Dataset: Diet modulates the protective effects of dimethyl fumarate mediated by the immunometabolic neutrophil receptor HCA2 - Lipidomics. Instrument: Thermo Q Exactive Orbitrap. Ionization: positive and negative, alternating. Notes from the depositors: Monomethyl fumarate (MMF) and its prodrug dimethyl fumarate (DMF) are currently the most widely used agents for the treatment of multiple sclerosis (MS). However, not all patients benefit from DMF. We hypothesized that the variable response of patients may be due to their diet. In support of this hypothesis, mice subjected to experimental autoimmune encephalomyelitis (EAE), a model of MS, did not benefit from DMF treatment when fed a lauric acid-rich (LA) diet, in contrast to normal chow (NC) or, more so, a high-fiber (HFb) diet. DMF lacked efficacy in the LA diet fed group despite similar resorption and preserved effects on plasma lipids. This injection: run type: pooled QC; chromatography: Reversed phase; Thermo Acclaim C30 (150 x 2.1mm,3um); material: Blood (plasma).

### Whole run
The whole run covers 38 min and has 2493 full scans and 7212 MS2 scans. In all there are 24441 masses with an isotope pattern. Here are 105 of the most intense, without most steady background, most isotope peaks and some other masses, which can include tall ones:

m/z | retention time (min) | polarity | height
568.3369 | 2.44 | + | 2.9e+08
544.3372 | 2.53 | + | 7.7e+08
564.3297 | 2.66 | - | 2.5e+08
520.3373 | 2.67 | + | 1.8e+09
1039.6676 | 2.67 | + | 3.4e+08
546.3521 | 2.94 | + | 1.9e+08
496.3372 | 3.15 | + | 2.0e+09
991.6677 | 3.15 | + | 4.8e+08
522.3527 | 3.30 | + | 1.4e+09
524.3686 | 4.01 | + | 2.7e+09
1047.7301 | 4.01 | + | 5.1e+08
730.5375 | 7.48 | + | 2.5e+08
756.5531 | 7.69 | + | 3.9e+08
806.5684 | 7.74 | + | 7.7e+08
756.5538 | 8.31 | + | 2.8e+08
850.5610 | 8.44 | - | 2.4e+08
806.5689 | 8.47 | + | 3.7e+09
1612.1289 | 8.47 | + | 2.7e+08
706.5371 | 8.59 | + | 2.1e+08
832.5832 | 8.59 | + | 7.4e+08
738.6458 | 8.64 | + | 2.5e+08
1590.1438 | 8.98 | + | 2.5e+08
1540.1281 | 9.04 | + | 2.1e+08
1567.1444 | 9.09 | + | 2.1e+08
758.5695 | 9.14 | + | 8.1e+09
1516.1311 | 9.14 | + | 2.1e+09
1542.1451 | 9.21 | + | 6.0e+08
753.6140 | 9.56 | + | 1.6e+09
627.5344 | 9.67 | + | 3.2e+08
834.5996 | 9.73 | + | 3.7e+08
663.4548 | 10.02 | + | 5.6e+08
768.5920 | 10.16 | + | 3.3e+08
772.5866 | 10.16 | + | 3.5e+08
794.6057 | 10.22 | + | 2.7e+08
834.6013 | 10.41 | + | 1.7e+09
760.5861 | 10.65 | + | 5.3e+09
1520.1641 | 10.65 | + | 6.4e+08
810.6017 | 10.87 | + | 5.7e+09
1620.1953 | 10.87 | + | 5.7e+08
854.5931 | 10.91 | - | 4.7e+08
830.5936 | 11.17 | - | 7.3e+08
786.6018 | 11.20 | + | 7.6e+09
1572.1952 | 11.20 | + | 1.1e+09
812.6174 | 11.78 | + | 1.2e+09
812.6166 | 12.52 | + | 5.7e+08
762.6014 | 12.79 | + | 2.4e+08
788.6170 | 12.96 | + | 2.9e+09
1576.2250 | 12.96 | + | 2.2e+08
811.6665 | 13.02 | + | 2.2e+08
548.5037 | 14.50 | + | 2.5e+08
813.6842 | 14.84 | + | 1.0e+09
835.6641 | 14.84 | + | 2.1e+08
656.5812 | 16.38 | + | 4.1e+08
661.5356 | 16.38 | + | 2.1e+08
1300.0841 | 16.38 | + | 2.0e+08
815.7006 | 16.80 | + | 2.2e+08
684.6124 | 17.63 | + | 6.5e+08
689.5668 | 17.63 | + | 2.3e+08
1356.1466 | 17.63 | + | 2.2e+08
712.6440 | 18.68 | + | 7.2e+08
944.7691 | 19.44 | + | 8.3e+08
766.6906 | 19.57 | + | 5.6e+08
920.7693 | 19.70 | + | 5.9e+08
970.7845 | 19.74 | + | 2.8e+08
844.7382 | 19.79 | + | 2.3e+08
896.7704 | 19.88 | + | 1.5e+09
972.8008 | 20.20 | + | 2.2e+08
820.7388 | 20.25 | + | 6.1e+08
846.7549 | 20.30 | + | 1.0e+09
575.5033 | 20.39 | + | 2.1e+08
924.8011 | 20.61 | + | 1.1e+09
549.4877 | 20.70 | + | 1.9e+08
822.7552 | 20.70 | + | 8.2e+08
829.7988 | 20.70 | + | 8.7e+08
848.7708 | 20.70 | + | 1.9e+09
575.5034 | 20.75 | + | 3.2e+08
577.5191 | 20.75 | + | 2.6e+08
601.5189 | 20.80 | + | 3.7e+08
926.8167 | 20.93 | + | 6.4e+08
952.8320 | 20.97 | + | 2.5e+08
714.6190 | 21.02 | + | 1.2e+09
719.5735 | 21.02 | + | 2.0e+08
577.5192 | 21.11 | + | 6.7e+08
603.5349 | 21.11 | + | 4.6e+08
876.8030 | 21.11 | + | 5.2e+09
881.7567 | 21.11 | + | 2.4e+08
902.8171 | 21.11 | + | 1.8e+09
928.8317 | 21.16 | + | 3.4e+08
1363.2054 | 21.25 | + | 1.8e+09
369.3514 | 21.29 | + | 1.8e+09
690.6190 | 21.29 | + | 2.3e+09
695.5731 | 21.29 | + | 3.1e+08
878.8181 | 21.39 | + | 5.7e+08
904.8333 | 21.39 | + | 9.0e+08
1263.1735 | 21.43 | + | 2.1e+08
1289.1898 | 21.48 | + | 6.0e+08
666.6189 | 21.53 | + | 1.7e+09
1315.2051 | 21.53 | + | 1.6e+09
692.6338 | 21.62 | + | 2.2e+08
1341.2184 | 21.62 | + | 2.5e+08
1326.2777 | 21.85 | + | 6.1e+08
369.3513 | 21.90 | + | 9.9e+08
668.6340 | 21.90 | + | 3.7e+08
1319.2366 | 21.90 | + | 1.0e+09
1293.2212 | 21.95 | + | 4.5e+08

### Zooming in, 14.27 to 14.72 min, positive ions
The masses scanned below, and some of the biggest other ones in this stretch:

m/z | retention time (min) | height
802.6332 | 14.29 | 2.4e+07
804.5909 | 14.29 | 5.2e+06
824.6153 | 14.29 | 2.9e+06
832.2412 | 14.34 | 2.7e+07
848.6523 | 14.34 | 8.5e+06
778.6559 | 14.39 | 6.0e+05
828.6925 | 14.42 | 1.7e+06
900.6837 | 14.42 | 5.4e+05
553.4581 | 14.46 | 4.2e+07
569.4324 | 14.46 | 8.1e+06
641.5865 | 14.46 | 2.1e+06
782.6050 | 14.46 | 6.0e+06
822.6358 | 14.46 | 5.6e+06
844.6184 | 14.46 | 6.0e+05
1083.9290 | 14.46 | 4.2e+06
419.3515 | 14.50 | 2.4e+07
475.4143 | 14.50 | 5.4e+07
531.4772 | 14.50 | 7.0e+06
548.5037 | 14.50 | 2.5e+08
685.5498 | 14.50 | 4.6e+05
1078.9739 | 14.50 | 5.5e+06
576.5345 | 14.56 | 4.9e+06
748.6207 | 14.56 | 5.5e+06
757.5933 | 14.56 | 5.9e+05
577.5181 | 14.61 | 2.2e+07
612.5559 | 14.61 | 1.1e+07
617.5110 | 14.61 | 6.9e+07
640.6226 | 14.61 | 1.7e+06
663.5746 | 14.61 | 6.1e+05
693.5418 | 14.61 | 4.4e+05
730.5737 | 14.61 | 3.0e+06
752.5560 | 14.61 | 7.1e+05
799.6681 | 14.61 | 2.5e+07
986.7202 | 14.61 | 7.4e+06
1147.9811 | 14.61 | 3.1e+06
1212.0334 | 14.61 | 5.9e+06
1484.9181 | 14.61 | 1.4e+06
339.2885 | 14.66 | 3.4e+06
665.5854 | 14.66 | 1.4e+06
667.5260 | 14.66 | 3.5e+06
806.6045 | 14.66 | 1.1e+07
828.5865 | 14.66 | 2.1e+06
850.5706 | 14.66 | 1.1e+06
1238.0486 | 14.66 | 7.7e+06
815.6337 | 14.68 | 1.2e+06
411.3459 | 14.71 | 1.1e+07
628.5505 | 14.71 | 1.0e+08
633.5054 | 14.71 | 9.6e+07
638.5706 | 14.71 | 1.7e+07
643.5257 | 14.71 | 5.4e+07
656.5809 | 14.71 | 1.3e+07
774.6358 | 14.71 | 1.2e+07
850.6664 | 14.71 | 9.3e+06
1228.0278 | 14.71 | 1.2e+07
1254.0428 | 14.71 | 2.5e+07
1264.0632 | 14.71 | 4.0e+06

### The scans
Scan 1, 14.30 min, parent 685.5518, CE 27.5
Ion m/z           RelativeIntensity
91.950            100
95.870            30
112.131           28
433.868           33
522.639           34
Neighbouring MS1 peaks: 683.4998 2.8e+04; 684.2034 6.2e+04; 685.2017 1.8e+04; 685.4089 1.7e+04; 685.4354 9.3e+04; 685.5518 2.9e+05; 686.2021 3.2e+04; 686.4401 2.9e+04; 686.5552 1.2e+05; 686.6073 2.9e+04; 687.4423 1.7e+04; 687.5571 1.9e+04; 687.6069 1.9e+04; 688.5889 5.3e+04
Reads as inorganic or metal-containing ion.

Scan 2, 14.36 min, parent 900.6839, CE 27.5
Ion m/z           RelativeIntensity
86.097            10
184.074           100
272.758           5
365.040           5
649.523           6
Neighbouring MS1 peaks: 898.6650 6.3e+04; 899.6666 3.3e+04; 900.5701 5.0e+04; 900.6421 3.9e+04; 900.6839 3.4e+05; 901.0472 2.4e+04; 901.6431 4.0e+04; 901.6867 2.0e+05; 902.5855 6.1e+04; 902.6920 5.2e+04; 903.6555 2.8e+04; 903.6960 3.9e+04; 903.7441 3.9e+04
Probably PC O-46:8, C54H94NO7P, as [M+H]+.
Assigned peaks:
- 86.097 C5H12N+
- 184.074 C5H15NO4P+

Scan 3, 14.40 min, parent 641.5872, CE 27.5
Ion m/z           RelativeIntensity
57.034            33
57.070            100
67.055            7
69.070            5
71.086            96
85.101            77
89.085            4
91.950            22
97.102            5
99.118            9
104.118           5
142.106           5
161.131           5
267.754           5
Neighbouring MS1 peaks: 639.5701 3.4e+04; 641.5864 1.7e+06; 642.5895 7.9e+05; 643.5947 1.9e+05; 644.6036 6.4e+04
Ranked ion formulas (unconfirmed): C43H77O3+, score 0.83. If right, neutral C43H76O3, [M+H]+. If C43H77O3+: assigned ions: 99.118 C7H15+, 97.102 C7H13+, 85.101 C6H13+, 71.086 C5H11+, 69.070 C5H9+, 67.055 C5H7+, 57.070 C4H9+, 57.034 C3H5O+. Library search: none.

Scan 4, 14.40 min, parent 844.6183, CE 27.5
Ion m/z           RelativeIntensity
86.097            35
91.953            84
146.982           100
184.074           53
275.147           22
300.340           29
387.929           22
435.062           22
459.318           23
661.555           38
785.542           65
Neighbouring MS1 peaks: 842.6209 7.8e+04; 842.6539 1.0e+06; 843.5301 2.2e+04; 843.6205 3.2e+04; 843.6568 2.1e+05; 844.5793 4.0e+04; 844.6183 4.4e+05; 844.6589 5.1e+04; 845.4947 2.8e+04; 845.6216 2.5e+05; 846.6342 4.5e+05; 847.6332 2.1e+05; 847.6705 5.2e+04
Probably PC O-40:5, C48H88NO7P, as [M+Na]+.
Assigned peaks:
- 86.097 C5H12N+
- 146.982 C2H5NaO4P+

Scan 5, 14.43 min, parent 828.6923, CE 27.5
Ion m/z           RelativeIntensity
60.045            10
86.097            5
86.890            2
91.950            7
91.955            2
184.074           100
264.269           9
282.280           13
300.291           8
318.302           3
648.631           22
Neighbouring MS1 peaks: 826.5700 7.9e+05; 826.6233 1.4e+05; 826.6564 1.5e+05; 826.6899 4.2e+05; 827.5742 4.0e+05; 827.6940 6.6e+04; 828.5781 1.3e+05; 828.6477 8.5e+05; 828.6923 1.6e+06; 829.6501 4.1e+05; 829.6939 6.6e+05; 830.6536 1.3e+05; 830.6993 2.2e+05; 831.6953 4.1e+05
Mass differences fit C6H12O6 to 648.631. Low-mass fragments fit 60.045 C2H6NO+. Formula: undetermined. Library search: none.

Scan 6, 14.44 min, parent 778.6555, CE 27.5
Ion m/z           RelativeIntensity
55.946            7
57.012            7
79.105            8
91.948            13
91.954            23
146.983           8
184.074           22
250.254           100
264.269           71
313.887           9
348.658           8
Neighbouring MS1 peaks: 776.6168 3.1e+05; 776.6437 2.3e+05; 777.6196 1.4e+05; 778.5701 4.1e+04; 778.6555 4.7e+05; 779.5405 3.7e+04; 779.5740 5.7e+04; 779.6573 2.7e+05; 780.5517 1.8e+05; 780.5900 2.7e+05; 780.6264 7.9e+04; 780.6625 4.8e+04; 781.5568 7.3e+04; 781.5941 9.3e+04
Likely formula C47H89NO8 ([M+H-H2O]+, ion C47H88NO7+). Class: Sphingolipids. This scan alone may not settle the call.
Assigned peaks:
- 250.254 C17H32N+
- 264.269 C18H34N+

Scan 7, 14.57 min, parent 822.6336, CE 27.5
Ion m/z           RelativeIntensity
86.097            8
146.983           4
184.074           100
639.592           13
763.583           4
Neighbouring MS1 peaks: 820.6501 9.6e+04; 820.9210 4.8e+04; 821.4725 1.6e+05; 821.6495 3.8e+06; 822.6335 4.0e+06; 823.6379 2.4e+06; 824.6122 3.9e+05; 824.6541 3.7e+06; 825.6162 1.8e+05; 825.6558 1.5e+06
Comes out with scan 4, and the two masses fit one molecule, C48H88NO7P, as [M+Na]+ there and [M+H]+ here. Probably PC O-40:5, C48H88NO7P, as [M+H]+.
Assigned peaks:
- 86.097 C5H12N+
- 184.074 C5H15NO4P+

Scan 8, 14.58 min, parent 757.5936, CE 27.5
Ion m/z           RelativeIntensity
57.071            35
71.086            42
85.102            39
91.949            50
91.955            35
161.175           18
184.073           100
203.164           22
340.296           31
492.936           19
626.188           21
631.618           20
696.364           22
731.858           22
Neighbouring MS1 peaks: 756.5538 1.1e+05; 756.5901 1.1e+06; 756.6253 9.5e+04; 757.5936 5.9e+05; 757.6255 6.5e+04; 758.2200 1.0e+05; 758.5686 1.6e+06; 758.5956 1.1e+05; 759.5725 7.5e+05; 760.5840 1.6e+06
Probably PE O-38:3, C43H82NO7P, as [M+H]+. The selected precursor is its M+1 isotope peak.

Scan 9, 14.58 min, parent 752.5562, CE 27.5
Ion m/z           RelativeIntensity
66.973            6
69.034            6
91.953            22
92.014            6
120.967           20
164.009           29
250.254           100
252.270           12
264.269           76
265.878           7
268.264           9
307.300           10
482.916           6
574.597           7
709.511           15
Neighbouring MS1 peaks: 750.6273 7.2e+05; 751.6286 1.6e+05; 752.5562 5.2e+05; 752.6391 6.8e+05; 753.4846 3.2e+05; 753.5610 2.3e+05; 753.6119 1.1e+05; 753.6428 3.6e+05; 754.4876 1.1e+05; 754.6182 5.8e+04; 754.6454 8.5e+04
Probably PE O-36:2, C41H80NO7P, as [M+Na]+. This scan alone may not settle the call. The spectrum may be mixed.
Assigned peaks:
- 69.034 C4H5O+
- 164.009 C2H8NNaO4P+
- 250.254 C17H32N+
- 252.270 C17H34N+
- 264.269 C18H34N+
- 268.264 C17H34NO+
- 574.597 C39H76NO+

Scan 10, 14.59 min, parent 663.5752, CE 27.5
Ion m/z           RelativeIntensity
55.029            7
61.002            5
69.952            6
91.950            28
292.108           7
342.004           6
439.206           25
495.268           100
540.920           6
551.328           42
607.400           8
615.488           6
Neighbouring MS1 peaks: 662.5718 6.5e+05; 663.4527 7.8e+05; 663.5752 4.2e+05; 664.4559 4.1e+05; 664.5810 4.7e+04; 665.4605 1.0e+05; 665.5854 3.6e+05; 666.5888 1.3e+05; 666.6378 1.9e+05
Best ion formula, uncertain: C41H76NO5+. The selected precursor is its M+1 isotope peak. The spectrum may be mixed.

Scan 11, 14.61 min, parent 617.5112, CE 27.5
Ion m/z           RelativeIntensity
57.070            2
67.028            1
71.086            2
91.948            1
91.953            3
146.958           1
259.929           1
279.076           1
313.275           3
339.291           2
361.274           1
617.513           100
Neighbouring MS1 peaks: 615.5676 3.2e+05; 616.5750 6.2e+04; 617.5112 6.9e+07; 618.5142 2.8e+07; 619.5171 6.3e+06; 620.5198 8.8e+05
Best ion formula, uncertain: C37H70NaO5+. Class: Glycerolipids. This scan alone may not settle the call.
Assigned peaks:
- 57.070 C4H9+
- 71.086 C5H11+
- 313.275 C19H37O3+
- 339.291 C21H39O3+
- 361.274 C21H38NaO3+
- 617.513 C37H70NaO5+ precursor

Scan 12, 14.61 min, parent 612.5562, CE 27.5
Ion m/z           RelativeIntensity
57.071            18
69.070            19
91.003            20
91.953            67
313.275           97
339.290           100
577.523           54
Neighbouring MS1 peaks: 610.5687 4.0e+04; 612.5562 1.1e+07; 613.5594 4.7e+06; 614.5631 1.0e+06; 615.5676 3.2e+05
Elutes with scan 11, and the two masses fit one molecule, C37H70O5, as [M+Na]+ there and [M+NH4]+ here. Fragments are those of a diacylglycerol. Mass fits DG 16:0_18:1, C37H70O5, as [M+NH4]+. Chain lengths come from the fragments; sn-positions and double-bond positions are open.
Assigned peaks:
- 57.071 C4H9+
- 69.070 C5H9+
- 91.003 C2H3O4+
- 313.275 C19H37O3+
- 339.290 C21H39O3+
- 577.523 C37H69O4+ (loss of H2O + NH3)

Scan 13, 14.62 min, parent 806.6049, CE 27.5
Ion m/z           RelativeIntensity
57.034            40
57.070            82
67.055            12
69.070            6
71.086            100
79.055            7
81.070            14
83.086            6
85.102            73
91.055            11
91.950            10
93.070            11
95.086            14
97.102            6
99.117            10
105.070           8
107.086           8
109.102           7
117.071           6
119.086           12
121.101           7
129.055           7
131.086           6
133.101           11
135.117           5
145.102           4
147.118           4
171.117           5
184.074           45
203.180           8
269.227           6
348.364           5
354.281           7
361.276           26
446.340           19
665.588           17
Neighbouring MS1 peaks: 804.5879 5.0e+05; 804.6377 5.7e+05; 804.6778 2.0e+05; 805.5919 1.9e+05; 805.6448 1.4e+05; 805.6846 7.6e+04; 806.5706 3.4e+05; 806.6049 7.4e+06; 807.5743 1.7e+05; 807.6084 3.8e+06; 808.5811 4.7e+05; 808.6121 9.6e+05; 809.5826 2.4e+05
Best ion formula, uncertain: C47H85NO7P+.
Assigned peaks:
- 57.034 C3H5O+
- 57.070 C4H9+
- 67.055 C5H7+
- 69.070 C5H9+
- 71.086 C5H11+
- 79.055 C6H7+
- 81.070 C6H9+
- 83.086 C6H11+
- 85.102 C6H13+
- 91.055 C7H7+
- 93.070 C7H9+
- 95.086 C7H11+
- 97.102 C7H13+
- 99.117 C7H15+
- 105.070 C8H9+
- 107.086 C8H11+
- 109.102 C8H13+
- 117.071 C9H9+
- 119.086 C9H11+
- 121.101 C9H13+
- 129.055 C6H9O3+
- 131.086 C10H11+
- 133.101 C10H13+
- 135.117 C10H15+
- 171.117 C13H15+
- 184.074 C5H15NO4P+
- 203.180 C15H23+
- 269.227 C20H29+
- 348.364 C24H46N+
- 361.276 C23H37O3+
- 446.340 C24H49NO4P+

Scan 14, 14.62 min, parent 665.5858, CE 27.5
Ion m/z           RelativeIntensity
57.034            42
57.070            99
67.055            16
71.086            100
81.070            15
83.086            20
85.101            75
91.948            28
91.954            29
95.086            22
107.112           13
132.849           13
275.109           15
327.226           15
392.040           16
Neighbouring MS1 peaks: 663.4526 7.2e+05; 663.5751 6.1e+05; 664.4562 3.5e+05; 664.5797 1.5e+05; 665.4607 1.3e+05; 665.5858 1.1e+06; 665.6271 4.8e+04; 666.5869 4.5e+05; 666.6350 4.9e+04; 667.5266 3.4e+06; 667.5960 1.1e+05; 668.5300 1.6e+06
Ranked ion formulas (unconfirmed): C45H77O3+, score 0.71. If right, neutral C45H76O3, [M+H]+. If C45H77O3+: assigned ions: 95.086 C7H11+, 85.101 C6H13+, 83.086 C6H11+, 81.070 C6H9+, 71.086 C5H11+, 67.055 C5H7+, 57.070 C4H9+, 57.034 C3H5O+. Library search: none.

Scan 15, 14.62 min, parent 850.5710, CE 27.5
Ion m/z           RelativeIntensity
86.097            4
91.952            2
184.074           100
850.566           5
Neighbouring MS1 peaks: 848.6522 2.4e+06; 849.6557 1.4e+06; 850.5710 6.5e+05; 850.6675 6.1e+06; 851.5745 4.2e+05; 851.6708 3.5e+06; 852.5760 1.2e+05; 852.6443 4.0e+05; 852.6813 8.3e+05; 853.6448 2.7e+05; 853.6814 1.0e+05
Elutes with scan 13, and together they fit one molecule, C47H84NO7P, as [M+H]+ there and [M+2Na-H]+ here. Without that clue: Probably PC 38:3, C46H86NO8P, as [M+K]+. This ion alone may not settle the call. The spectrum may be mixed.

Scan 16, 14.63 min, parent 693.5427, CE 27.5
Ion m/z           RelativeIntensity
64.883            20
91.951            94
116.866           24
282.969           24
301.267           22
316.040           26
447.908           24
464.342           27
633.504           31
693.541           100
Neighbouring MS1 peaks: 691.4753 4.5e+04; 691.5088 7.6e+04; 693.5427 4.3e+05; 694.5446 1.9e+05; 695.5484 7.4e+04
Reads as inorganic or metal-containing ion.

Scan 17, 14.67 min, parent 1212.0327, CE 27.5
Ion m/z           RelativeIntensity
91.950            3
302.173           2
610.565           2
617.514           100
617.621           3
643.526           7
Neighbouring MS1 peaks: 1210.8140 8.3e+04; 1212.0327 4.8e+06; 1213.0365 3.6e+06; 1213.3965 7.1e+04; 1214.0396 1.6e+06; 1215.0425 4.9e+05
Appears at about the same time as scan 12, and together they fit one molecule, C37H70O5, as [M+NH4]+ there and [2M+Na]+ here. The ion is then C74H140NaO10+.

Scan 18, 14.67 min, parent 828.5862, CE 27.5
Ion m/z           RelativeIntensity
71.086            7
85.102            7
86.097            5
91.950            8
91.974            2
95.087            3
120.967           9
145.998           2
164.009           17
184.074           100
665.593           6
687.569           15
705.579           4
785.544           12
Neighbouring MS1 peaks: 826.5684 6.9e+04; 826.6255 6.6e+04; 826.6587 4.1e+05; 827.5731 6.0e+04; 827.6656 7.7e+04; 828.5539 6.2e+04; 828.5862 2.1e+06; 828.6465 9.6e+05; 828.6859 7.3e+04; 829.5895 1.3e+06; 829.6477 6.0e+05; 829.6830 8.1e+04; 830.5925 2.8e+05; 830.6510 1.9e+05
Elutes with scan 13, and the two masses fit one molecule, C47H84NO7P, as [M+H]+ there and [M+Na]+ here. Going by this scan only: Best ion formula, uncertain: C44H88KNO8P+. This ion alone may not settle the call.
Assigned peaks:
- 71.086 C5H11+
- 85.102 C6H13+
- 86.097 C5H12N+
- 785.544 C42H83KO8P+ (loss of C2H5N)

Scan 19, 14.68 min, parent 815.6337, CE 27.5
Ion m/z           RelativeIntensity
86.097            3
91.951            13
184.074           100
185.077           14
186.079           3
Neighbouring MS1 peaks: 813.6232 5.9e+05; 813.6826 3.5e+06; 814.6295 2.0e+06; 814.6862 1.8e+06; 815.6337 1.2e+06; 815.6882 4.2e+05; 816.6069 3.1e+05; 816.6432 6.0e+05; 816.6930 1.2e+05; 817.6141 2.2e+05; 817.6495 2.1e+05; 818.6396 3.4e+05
[M+H]+ of PC 38:2, C46H88NO8P. The selected precursor is its M+1 isotope peak.

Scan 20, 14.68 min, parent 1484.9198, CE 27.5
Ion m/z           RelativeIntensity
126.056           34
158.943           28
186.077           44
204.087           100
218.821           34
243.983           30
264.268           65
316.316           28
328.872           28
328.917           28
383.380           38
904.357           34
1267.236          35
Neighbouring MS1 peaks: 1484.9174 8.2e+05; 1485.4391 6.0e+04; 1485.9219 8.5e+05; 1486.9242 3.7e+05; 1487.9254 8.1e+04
[M+H]+ of C73H133N3O27; a weak lead is CCCCCCCCCCCCCC=CC(O)C(COC1OC(CO)C(OC2OC(CO)C(OC3OC(CO)C(O)C(O)C3NC(C)=O)C(OC3(C(=O)O)CC(O)C(NC(=O)CO)C(C(O)C(O)CO)O3)C2O)C(O)C1O)NC(=O)CCCCCCCCCCCCCCCCCCCCCCC or something close to it. This scan alone may not settle the call.
Assigned peaks:
- 126.056 C6H8NO2+
- 186.077 C8H12NO4+
- 204.087 C8H14NO5+
- 264.268 C18H34N+

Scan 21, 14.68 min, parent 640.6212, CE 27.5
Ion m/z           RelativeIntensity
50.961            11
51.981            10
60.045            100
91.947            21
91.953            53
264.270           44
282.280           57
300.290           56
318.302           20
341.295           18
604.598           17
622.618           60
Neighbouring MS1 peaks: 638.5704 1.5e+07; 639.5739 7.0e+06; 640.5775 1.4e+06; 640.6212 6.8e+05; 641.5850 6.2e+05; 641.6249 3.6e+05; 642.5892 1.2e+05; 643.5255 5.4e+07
Tentatively the lipid Cer 40:0;O3 (C40H81NO4, [M+H]+). The spectrum may be mixed.
Assigned peaks:
- 60.045 C2H6NO+
- 264.270 C18H34N+
- 282.280 C18H36NO+
- 300.290 C18H38NO2+
- 318.302 C18H40NO3+
- 622.618 C40H80NO3+ (loss of H2O)

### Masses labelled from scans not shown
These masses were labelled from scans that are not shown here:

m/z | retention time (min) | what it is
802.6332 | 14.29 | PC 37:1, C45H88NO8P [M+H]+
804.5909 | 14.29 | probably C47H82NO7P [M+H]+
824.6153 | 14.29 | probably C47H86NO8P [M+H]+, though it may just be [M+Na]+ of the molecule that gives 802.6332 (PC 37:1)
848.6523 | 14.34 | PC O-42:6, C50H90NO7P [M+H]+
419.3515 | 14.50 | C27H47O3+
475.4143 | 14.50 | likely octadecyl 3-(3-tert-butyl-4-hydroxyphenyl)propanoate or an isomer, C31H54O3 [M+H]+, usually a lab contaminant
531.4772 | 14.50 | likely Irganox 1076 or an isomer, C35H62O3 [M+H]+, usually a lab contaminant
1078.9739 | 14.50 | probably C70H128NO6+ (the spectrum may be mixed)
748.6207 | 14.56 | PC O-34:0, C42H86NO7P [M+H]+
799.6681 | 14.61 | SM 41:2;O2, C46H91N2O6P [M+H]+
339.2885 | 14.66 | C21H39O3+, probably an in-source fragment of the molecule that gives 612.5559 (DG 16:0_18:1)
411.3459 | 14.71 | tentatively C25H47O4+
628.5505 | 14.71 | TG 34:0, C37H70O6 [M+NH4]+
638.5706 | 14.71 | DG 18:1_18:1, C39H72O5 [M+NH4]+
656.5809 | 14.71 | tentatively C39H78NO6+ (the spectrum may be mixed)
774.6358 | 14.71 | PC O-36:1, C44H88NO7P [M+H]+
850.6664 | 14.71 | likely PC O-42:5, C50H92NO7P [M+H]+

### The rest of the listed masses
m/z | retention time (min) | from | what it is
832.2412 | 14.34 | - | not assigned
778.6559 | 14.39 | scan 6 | probably C47H89NO8 [M+H-H2O]+
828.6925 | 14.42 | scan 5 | not assigned
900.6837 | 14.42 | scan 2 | likely PC O-46:8, C54H94NO7P [M+H]+
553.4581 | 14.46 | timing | probably [M+Na]+ of the molecule that gives 531.4772 (likely Irganox 1076 or an isomer), usually a lab contaminant
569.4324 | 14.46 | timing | probably [M+K]+ of the molecule that gives 531.4772 (likely Irganox 1076 or an isomer), usually a lab contaminant
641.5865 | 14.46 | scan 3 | not assigned
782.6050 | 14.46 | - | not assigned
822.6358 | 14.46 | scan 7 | likely PC O-40:5, C48H88NO7P [M+H]+
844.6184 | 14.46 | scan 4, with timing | probably [M+Na]+ of the molecule that gives 822.6358 (likely PC O-40:5)
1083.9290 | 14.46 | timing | probably [2M+Na]+ of the molecule that gives 531.4772 (likely Irganox 1076 or an isomer), usually a lab contaminant
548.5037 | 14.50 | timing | probably [M+NH4]+ of the molecule that gives 531.4772 (likely Irganox 1076 or an isomer), usually a lab contaminant
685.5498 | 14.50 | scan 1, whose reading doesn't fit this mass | not assigned
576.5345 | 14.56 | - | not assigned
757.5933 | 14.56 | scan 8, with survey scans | probably an isotope peak of 756.5900
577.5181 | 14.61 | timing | probably [M+H-H2O]+ of the molecule that gives 612.5559 (DG 16:0_18:1)
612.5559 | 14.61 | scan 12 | DG 16:0_18:1, C37H70O5 [M+NH4]+
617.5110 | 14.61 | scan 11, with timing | probably [M+Na]+ of the molecule that gives 612.5559 (DG 16:0_18:1)
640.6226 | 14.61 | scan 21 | tentatively Cer 40:0;O3, C40H81NO4 [M+H]+ (the spectrum may be mixed)
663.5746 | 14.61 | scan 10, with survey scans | probably an isotope peak of 662.5709
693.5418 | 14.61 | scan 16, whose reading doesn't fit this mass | not assigned
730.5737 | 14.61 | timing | probably [M+H]+ of the molecule that gives 752.5560 (likely PE O-36:2)
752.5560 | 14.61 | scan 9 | likely PE O-36:2, C41H80NO7P [M+Na]+ (the spectrum may be mixed)
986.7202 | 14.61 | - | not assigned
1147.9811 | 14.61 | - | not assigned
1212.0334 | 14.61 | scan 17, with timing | probably [2M+Na]+ of the molecule that gives 612.5559 (DG 16:0_18:1)
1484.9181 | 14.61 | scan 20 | tentatively CCCCCCCCCCCCCC=CC(O)C(COC1OC(CO)C(OC2OC(CO)C(OC3OC(CO)C(O)C(O)C3NC(C)=O)C(OC3(C(=O)O)CC(O)C(NC(=O)CO)C(C(O)C(O)CO)O3)C2O)C(O)C1O)NC(=O)CCCCCCCCCCCCCCCCCCCCCCC or an isomer, C73H133N3O27 [M+H]+
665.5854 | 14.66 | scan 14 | not assigned
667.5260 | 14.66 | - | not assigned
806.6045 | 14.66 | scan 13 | tentatively C47H85NO7P+
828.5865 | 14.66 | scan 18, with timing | tentatively C44H88KNO8P+, though it may just be [M+Na]+ of the molecule that gives 806.6045 (tentatively C47H84NO7P)
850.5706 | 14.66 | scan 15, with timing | likely PC 38:3, C46H86NO8P [M+K]+ (the spectrum may be mixed), though it may just be [M+2Na-H]+ of the molecule that gives 806.6045 (tentatively C47H84NO7P)
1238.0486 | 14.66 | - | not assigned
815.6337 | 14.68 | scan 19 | perhaps an isotope peak of C46H89NO8P+
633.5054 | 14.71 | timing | probably [M+Na]+ of the molecule that gives 628.5505 (TG 34:0)
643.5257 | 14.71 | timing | probably [M+Na]+ of the molecule that gives 638.5706 (DG 18:1_18:1)
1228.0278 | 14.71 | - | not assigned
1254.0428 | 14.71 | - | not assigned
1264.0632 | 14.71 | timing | probably [2M+Na]+ of the molecule that gives 638.5706 (DG 18:1_18:1)

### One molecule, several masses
- At 14.46 min, 2 masses probably come from one molecule, likely PC O-40:5 (C48H88NO7P): 822.6358 [M+H]+ and 844.6184 [M+Na]+.
- At 14.50 min, 5 masses probably come from one molecule, likely Irganox 1076 or an isomer (C35H62O3), usually a lab contaminant: 531.4772 [M+H]+, 553.4581 [M+Na]+, 548.5037 [M+NH4]+, 569.4324 [M+K]+ and 1083.9290 [2M+Na]+.
- At 14.61 min, 5 masses probably come from one molecule, DG 16:0_18:1 (C37H70O5): 612.5559 [M+NH4]+, 617.5110 [M+Na]+, 577.5181 [M+H-H2O]+, 1212.0334 [2M+Na]+ and 339.2885 fragment.
- At 14.61 min, 2 masses probably come from one molecule, likely PE O-36:2 (C41H80NO7P): 752.5560 [M+Na]+ and 730.5737 [M+H]+.
- At 14.71 min, 2 masses probably come from one molecule, TG 34:0 (C37H70O6): 628.5505 [M+NH4]+ and 633.5054 [M+Na]+.
- At 14.71 min, 3 masses probably come from one molecule, DG 18:1_18:1 (C39H72O5): 638.5706 [M+NH4]+, 643.5257 [M+Na]+ and 1264.0632 [2M+Na]+.